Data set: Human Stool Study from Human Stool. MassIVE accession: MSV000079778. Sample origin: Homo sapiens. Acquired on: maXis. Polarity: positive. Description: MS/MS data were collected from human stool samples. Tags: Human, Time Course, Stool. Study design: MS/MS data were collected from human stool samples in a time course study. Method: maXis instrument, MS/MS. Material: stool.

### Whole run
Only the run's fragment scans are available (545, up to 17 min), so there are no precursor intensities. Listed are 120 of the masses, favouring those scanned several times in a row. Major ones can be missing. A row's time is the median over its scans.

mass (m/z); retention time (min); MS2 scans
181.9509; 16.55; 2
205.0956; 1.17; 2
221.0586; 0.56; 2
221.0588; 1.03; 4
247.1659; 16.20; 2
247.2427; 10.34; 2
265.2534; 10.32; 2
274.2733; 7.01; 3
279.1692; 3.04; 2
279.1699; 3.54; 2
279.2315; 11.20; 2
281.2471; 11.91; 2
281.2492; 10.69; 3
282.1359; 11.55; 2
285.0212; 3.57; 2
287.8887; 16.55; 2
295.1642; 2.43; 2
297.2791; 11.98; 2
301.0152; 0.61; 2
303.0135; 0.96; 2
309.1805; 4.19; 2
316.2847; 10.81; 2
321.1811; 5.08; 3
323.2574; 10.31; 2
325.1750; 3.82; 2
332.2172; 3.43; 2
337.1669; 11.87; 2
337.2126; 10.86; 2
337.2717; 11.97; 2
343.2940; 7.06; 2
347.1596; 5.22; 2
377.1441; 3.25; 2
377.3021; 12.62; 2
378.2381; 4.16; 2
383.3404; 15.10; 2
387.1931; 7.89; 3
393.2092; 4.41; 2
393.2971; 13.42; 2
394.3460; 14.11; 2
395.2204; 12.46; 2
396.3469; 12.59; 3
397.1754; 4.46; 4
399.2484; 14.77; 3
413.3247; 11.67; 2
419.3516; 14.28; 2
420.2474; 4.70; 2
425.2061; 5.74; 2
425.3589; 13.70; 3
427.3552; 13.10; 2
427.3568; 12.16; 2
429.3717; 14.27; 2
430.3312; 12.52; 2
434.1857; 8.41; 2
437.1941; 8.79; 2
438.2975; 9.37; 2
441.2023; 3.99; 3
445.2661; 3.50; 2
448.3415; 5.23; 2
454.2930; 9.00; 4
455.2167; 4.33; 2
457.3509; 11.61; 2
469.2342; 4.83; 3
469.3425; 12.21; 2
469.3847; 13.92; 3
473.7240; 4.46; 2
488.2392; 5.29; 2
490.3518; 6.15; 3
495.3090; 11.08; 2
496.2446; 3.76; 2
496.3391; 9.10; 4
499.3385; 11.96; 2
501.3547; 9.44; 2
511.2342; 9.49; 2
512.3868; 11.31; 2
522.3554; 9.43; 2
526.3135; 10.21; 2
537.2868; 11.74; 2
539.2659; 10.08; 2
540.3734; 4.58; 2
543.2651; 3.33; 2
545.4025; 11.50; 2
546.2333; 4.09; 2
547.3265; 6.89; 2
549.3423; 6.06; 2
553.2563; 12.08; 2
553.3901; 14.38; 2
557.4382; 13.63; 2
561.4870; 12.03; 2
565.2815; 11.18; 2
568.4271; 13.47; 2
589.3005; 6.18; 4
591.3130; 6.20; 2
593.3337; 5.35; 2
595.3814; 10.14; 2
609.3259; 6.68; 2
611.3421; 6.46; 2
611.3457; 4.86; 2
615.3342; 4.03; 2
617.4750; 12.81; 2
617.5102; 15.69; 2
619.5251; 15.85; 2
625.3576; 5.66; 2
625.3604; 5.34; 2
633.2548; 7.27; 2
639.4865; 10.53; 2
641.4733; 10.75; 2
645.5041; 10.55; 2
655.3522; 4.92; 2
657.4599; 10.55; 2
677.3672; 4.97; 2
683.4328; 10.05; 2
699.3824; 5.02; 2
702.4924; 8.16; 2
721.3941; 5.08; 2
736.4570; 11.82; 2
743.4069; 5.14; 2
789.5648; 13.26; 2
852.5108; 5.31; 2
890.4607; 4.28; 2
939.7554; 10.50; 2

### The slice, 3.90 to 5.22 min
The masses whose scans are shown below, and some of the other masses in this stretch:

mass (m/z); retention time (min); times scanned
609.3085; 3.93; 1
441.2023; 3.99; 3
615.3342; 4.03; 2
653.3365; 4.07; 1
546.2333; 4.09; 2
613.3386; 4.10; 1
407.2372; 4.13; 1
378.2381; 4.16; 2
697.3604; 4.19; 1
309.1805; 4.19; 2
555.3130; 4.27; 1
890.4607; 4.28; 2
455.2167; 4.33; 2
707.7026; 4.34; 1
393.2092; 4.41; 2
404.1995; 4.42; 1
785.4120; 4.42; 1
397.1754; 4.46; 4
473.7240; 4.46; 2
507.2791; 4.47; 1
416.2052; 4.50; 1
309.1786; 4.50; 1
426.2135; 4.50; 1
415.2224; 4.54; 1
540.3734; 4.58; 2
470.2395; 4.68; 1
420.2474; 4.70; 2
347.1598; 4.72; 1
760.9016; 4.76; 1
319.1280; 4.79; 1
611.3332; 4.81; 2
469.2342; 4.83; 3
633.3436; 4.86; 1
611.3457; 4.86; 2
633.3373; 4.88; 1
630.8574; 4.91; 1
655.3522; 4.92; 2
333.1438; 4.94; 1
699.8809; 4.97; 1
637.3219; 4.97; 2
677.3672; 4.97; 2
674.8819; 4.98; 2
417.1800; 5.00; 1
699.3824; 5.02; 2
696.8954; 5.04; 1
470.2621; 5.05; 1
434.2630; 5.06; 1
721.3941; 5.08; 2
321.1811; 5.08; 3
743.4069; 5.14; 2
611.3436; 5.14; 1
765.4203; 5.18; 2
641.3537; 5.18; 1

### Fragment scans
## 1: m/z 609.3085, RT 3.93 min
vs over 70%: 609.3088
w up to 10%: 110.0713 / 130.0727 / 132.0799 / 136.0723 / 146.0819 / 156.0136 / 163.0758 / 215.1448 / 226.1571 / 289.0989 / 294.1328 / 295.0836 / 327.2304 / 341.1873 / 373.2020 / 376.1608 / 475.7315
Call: Ion formula probably C26H50NaO14+. Another ion of the same compound would help confirm this.

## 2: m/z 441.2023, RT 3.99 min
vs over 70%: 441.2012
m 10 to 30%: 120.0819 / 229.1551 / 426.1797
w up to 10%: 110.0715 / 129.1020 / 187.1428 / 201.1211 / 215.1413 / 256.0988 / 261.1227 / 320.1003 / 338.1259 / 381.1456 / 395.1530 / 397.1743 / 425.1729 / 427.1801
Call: Tentative formulas, best first: C24H29N2O6+, score 0.20.

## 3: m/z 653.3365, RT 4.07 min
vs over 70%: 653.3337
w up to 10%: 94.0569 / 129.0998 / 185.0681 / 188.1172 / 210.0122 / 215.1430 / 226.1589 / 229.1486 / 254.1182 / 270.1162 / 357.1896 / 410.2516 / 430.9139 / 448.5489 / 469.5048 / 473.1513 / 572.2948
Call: Ion formula probably C28H54NaO15+. Another ion of the same compound would help confirm this.

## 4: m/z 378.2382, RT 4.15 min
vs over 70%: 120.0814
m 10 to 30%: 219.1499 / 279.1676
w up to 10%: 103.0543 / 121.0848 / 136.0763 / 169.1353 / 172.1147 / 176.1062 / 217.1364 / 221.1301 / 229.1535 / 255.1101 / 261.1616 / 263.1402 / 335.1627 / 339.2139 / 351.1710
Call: Ion C20H32N3O4+, likely [M+H]+ of C20H31N3O4; structure open. Confidence 0.91.
Structure candidates for C20H31N3O4 [M+H]+, most likely first: Phe-Val-Ile, CCC(C)C(NC(=O)C(NC(=O)C(N)Cc1ccccc1)C(C)C)C(=O)O, p=5%; Phe-Leu-Val, CC(C)CC(NC(=O)C(N)Cc1ccccc1)C(=O)NC(C(=O)O)C(C)C, p=5%; Phe-Ile-Val, CCC(C)C(NC(=O)C(N)Cc1ccccc1)C(=O)NC(C(=O)O)C(C)C, p=4%; none of these, p=86%

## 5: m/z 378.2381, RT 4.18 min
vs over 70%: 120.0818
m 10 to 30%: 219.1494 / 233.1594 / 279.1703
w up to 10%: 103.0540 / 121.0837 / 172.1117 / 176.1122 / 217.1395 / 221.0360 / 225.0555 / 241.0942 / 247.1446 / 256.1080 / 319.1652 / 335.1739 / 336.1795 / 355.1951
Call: Ion formula probably C20H32N3O4+. Confidence 0.56.
Structure candidates for C20H31N3O4 [M+H]+, most likely first: Phe-Val-Leu, CC(C)CC(NC(=O)C(NC(=O)C(N)Cc1ccccc1)C(C)C)C(=O)O, p=10%; Phe-Val-Ile, CCC(C)C(NC(=O)C(NC(=O)C(N)Cc1ccccc1)C(C)C)C(=O)O, p=8%; Val-Phe-Ile, CCC(C)C(NC(=O)C(Cc1ccccc1)NC(=O)C(N)C(C)C)C(=O)O, p=5%; Phe-Leu-Val, CC(C)CC(NC(=O)C(N)Cc1ccccc1)C(=O)NC(C(=O)O)C(C)C, p=5%; Val-Phe-Leu, CC(C)CC(NC(=O)C(Cc1ccccc1)NC(=O)C(N)C(C)C)C(=O)O, p=4%; none of these, p=68%

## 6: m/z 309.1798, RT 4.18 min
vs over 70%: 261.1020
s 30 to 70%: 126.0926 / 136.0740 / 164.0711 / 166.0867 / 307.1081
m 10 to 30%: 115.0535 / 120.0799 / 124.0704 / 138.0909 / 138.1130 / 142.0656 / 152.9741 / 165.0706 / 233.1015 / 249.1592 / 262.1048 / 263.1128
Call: Ion formula probably C16H25N2O4+. This scan alone may not settle the call. Confidence 0.73.

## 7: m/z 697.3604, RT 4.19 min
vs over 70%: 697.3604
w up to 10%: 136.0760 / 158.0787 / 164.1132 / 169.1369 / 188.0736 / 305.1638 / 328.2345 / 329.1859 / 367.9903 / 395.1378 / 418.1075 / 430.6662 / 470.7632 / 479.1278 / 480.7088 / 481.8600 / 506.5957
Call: Ion formula probably C30H58NaO16+. Another ion of the same compound would help confirm this.

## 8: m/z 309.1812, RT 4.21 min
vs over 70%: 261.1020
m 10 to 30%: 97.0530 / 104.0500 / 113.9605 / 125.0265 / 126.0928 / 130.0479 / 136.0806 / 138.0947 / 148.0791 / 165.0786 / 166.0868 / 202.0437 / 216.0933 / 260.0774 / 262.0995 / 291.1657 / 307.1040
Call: The ion is C16H25N2O4+. This scan alone may not settle the call. Some main peaks are unassigned, so the spectrum may be mixed.

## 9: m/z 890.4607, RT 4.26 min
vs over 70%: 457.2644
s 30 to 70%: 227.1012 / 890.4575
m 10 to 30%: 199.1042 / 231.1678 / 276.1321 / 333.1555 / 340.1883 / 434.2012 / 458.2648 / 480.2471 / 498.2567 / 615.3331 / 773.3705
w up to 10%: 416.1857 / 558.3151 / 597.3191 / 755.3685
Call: Ion C41H64N9O13+, likely [M+H]+ of C41H63N9O13; structure open. Confidence 0.80.

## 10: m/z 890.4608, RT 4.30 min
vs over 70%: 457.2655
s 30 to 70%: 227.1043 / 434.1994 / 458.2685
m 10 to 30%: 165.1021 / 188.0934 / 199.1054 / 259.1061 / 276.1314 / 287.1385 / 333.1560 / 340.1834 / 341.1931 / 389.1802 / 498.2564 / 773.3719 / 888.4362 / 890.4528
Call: Ion C41H64N9O13+, likely [M+H]+ of C41H63N9O13; structure open. This scan alone may not settle the call. Confidence 0.78.

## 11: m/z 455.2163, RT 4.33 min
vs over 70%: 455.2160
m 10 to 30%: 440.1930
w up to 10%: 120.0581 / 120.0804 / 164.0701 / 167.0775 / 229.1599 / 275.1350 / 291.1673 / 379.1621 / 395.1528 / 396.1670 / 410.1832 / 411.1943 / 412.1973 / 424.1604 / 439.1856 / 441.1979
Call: Tentative formulas, best first: C25H31N2O6+, score 0.10.

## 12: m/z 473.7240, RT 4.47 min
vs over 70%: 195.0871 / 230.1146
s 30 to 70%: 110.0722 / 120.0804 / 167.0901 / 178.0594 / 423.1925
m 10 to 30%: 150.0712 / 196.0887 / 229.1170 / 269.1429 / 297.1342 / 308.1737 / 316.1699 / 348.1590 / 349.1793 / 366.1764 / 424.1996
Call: Unassigned.

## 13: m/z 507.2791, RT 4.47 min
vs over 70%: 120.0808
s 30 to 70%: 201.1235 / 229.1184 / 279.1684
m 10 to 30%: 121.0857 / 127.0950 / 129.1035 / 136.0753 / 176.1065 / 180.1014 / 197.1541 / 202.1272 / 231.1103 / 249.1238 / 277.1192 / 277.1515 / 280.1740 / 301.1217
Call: Ion formula probably C25H39N4O7+. This scan alone may not settle the call. Confidence 0.80.
Structure candidates for C25H38N4O7 [M+H]+, most likely first: CC(C)CC(NC(=O)C(NC(=O)C(N)CCC(=O)O)C(C)C)C(=O)NC(Cc1ccccc1)C(=O)O, p=25%; CC(C)CC(NC(=O)C(Cc1ccccc1)NC(=O)C(NC(=O)C(N)CCC(=O)O)C(C)C)C(=O)O (in silico), p=3%; none of these, p=72%

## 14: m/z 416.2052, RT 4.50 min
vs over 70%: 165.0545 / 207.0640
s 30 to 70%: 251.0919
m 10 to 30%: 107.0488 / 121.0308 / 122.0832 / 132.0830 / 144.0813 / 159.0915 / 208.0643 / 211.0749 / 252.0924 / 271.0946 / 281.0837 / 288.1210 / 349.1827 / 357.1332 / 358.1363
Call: Ion formula probably C23H30NO6+. Confidence 0.55.

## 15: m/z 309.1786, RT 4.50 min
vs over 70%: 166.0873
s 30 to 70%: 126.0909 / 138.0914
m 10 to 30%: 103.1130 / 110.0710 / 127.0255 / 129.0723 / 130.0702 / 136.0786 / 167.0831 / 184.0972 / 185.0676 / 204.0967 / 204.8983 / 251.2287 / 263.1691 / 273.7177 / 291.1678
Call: Ion formula probably C16H25N2O4+. This scan alone may not settle the call. Some main peaks are unassigned, so the spectrum may be mixed.

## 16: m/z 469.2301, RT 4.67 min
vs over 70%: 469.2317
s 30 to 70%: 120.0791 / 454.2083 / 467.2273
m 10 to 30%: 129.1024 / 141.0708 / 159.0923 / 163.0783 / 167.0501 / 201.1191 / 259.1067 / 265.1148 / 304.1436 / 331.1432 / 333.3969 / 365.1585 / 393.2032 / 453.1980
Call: Ion formula probably C27H29N6O2+. This scan alone may not settle the call. Confidence 0.71.

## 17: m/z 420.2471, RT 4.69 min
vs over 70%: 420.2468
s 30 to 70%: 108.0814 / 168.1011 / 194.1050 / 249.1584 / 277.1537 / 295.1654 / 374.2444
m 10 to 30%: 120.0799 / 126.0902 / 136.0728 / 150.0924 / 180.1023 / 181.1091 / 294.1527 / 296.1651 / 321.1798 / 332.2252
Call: Ion formula probably C22H34N3O5+. This scan alone may not settle the call. Confidence 0.72.

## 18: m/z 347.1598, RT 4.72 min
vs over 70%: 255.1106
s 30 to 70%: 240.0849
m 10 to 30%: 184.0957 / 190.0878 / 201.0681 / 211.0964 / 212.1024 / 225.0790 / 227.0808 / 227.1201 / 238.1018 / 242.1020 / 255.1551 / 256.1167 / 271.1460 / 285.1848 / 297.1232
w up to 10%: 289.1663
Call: Tentative formulas, best first: C18H23N2O5+, score 0.44.

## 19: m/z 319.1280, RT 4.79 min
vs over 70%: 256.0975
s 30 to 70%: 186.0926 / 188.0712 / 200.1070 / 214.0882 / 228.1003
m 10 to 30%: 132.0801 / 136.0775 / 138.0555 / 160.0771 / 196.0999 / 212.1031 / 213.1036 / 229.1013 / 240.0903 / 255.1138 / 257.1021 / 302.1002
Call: Ion formula probably C16H19N2O5+. This scan alone may not settle the call. Confidence 0.73.

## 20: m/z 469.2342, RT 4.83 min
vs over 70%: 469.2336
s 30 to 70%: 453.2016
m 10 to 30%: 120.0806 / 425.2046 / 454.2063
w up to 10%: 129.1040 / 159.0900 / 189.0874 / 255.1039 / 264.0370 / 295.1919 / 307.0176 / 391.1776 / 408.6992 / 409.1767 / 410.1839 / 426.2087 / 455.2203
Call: [M+H]+ of C27H28N6O2, probably COc1ccc(-c2nc3ccc(-c4nc5ccc(N6CCN(C)CC6)cc5[nH]4)cc3[nH]2)cc1OC. Confidence 0.79.
Structure candidates for C27H28N6O2 [M+H]+, most likely first: COc1ccc(-c2nc3ccc(-c4nc5ccc(N6CCN(C)CC6)cc5[nH]4)cc3[nH]2)cc1OC, p=79%; none of these, p=21%

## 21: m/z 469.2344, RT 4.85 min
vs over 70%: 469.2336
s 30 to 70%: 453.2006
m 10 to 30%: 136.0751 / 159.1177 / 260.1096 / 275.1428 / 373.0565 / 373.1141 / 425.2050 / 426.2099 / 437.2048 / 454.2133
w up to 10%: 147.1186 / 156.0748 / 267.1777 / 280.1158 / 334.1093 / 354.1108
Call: [M+H]+ of C27H28N6O2, probably COc1ccc(-c2nc3ccc(-c4nc5ccc(N6CCN(C)CC6)cc5[nH]4)cc3[nH]2)cc1OC. Confidence 0.79.
Structure candidates for C27H28N6O2 [M+H]+, most likely first: COc1ccc(-c2nc3ccc(-c4nc5ccc(N6CCN(C)CC6)cc5[nH]4)cc3[nH]2)cc1OC, p=79%; none of these, p=21%

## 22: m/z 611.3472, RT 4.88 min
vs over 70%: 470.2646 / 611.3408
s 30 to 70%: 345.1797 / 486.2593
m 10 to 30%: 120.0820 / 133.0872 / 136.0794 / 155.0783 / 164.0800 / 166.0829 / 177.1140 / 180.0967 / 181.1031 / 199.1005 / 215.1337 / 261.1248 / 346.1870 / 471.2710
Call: Tentative formulas, best first: C30H51N4O7S+, score 0.16.

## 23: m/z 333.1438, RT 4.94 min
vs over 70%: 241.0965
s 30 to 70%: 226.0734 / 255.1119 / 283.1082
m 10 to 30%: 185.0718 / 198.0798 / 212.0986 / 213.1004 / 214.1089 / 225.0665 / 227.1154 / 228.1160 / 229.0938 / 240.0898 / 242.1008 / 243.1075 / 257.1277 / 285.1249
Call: Ion C17H21N2O5+, likely [M+H]+ of C17H20N2O5; structure open. Confidence 0.90.

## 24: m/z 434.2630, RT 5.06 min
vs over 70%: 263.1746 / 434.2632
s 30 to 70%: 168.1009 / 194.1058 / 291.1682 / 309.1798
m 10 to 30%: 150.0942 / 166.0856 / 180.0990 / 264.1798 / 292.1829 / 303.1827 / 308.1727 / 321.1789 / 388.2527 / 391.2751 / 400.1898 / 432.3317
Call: Ion formula probably C23H36N3O5+. This scan alone may not settle the call. Confidence 0.74.

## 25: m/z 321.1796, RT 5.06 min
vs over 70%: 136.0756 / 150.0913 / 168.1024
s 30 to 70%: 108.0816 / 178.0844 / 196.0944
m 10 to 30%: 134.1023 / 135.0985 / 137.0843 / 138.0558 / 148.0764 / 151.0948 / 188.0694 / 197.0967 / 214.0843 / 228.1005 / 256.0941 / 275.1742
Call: Ion C17H25N2O4+, likely [M+H]+ of C17H24N2O4; structure open. This scan alone may not settle the call. Confidence 0.86.

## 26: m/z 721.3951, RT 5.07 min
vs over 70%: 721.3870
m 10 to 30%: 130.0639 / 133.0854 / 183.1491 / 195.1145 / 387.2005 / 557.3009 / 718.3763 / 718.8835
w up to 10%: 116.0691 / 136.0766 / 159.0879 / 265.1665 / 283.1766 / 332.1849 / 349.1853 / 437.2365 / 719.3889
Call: Low-mass fragments fit 116.0691 C5H10NO2+.

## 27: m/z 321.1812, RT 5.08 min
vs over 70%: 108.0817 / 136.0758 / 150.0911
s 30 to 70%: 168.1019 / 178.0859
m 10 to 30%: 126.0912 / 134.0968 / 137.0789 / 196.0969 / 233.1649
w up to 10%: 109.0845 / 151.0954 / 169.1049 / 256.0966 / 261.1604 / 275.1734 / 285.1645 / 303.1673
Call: Ion C17H25N2O4+, likely [M+H]+ of C17H24N2O4; structure open. Confidence 0.88.

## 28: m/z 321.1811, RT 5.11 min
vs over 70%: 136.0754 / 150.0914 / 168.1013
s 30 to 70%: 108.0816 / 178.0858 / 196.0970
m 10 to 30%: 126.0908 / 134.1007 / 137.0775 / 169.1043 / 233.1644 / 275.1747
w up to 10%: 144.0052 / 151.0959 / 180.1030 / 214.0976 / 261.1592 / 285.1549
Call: Ion C17H25N2O4+, likely [M+H]+ of C17H24N2O4; structure open. Confidence 0.87.

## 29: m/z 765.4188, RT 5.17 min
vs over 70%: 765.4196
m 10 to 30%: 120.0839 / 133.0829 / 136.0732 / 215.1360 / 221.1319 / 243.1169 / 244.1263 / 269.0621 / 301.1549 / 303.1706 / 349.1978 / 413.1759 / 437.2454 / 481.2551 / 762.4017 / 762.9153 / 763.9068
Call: Ion formula probably C37H65O16+. This scan alone may not settle the call.

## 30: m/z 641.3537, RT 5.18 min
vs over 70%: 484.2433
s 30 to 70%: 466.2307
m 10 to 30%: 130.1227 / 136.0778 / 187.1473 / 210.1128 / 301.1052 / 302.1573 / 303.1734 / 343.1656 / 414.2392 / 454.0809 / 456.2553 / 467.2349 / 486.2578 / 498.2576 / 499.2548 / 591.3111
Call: Ion formula probably C34H49N4O8+. Another ion of the same compound would help confirm this. Confidence 0.76.

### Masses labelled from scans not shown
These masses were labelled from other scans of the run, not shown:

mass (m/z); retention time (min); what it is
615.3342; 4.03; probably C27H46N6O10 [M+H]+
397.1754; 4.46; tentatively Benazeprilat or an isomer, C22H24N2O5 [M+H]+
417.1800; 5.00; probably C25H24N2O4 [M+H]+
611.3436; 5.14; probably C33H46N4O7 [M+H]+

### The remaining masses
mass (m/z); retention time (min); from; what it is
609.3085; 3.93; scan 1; tentatively C26H50NaO14+
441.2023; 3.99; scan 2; unlabelled
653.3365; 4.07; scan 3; tentatively C28H54NaO15+
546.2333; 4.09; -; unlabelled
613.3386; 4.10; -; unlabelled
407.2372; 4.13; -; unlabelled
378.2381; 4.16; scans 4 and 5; probably C20H31N3O4 [M+H]+
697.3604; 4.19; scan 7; tentatively C30H58NaO16+
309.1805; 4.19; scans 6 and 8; tentatively C16H25N2O4+
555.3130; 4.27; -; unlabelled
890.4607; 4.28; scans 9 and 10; probably C41H63N9O13 [M+H]+
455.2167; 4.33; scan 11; unlabelled
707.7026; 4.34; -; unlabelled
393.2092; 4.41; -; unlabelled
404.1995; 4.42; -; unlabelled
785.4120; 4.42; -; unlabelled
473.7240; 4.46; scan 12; unlabelled
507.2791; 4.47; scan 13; tentatively C25H39N4O7+
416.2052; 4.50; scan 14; tentatively C23H30NO6+
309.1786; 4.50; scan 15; tentatively C16H25N2O4+ (the spectrum may be mixed)
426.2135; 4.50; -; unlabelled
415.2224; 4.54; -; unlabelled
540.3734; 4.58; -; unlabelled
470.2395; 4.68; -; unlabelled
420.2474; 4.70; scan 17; tentatively C22H34N3O5+
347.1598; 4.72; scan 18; unlabelled
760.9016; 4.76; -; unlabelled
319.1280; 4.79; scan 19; tentatively C16H19N2O5+
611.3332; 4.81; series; likely an ethoxylated polymer, in a series 44.026 Da apart in neutral mass
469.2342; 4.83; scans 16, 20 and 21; likely COc1ccc(-c2nc3ccc(-c4nc5ccc(N6CCN(C)CC6)cc5[nH]4)cc3[nH]2)cc1OC, C27H28N6O2 [M+H]+
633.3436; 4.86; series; likely an ethoxylated polymer, in a series 44.026 Da apart in neutral mass
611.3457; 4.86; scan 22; unlabelled
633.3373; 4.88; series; likely an ethoxylated polymer, in a series 44.026 Da apart in neutral mass
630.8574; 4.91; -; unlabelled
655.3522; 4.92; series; likely an ethoxylated polymer, in a series 44.026 Da apart in neutral mass
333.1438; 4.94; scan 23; probably C17H20N2O5 [M+H]+
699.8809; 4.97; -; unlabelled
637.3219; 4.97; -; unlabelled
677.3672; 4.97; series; likely an ethoxylated polymer, in a series 44.026 Da apart in neutral mass
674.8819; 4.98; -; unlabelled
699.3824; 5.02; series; likely an ethoxylated polymer, in a series 44.026 Da apart in neutral mass
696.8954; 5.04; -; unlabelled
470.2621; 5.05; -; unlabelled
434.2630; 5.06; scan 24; tentatively C23H36N3O5+
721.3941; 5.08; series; likely an ethoxylated polymer, in a series 44.026 Da apart in neutral mass
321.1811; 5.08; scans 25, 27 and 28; probably C17H24N2O4 [M+H]+
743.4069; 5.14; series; likely an ethoxylated polymer, in a series 44.026 Da apart in neutral mass
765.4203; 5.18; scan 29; tentatively C37H65O16+, in a PEG-type series, so probably a contaminant
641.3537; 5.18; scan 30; tentatively C34H49N4O8+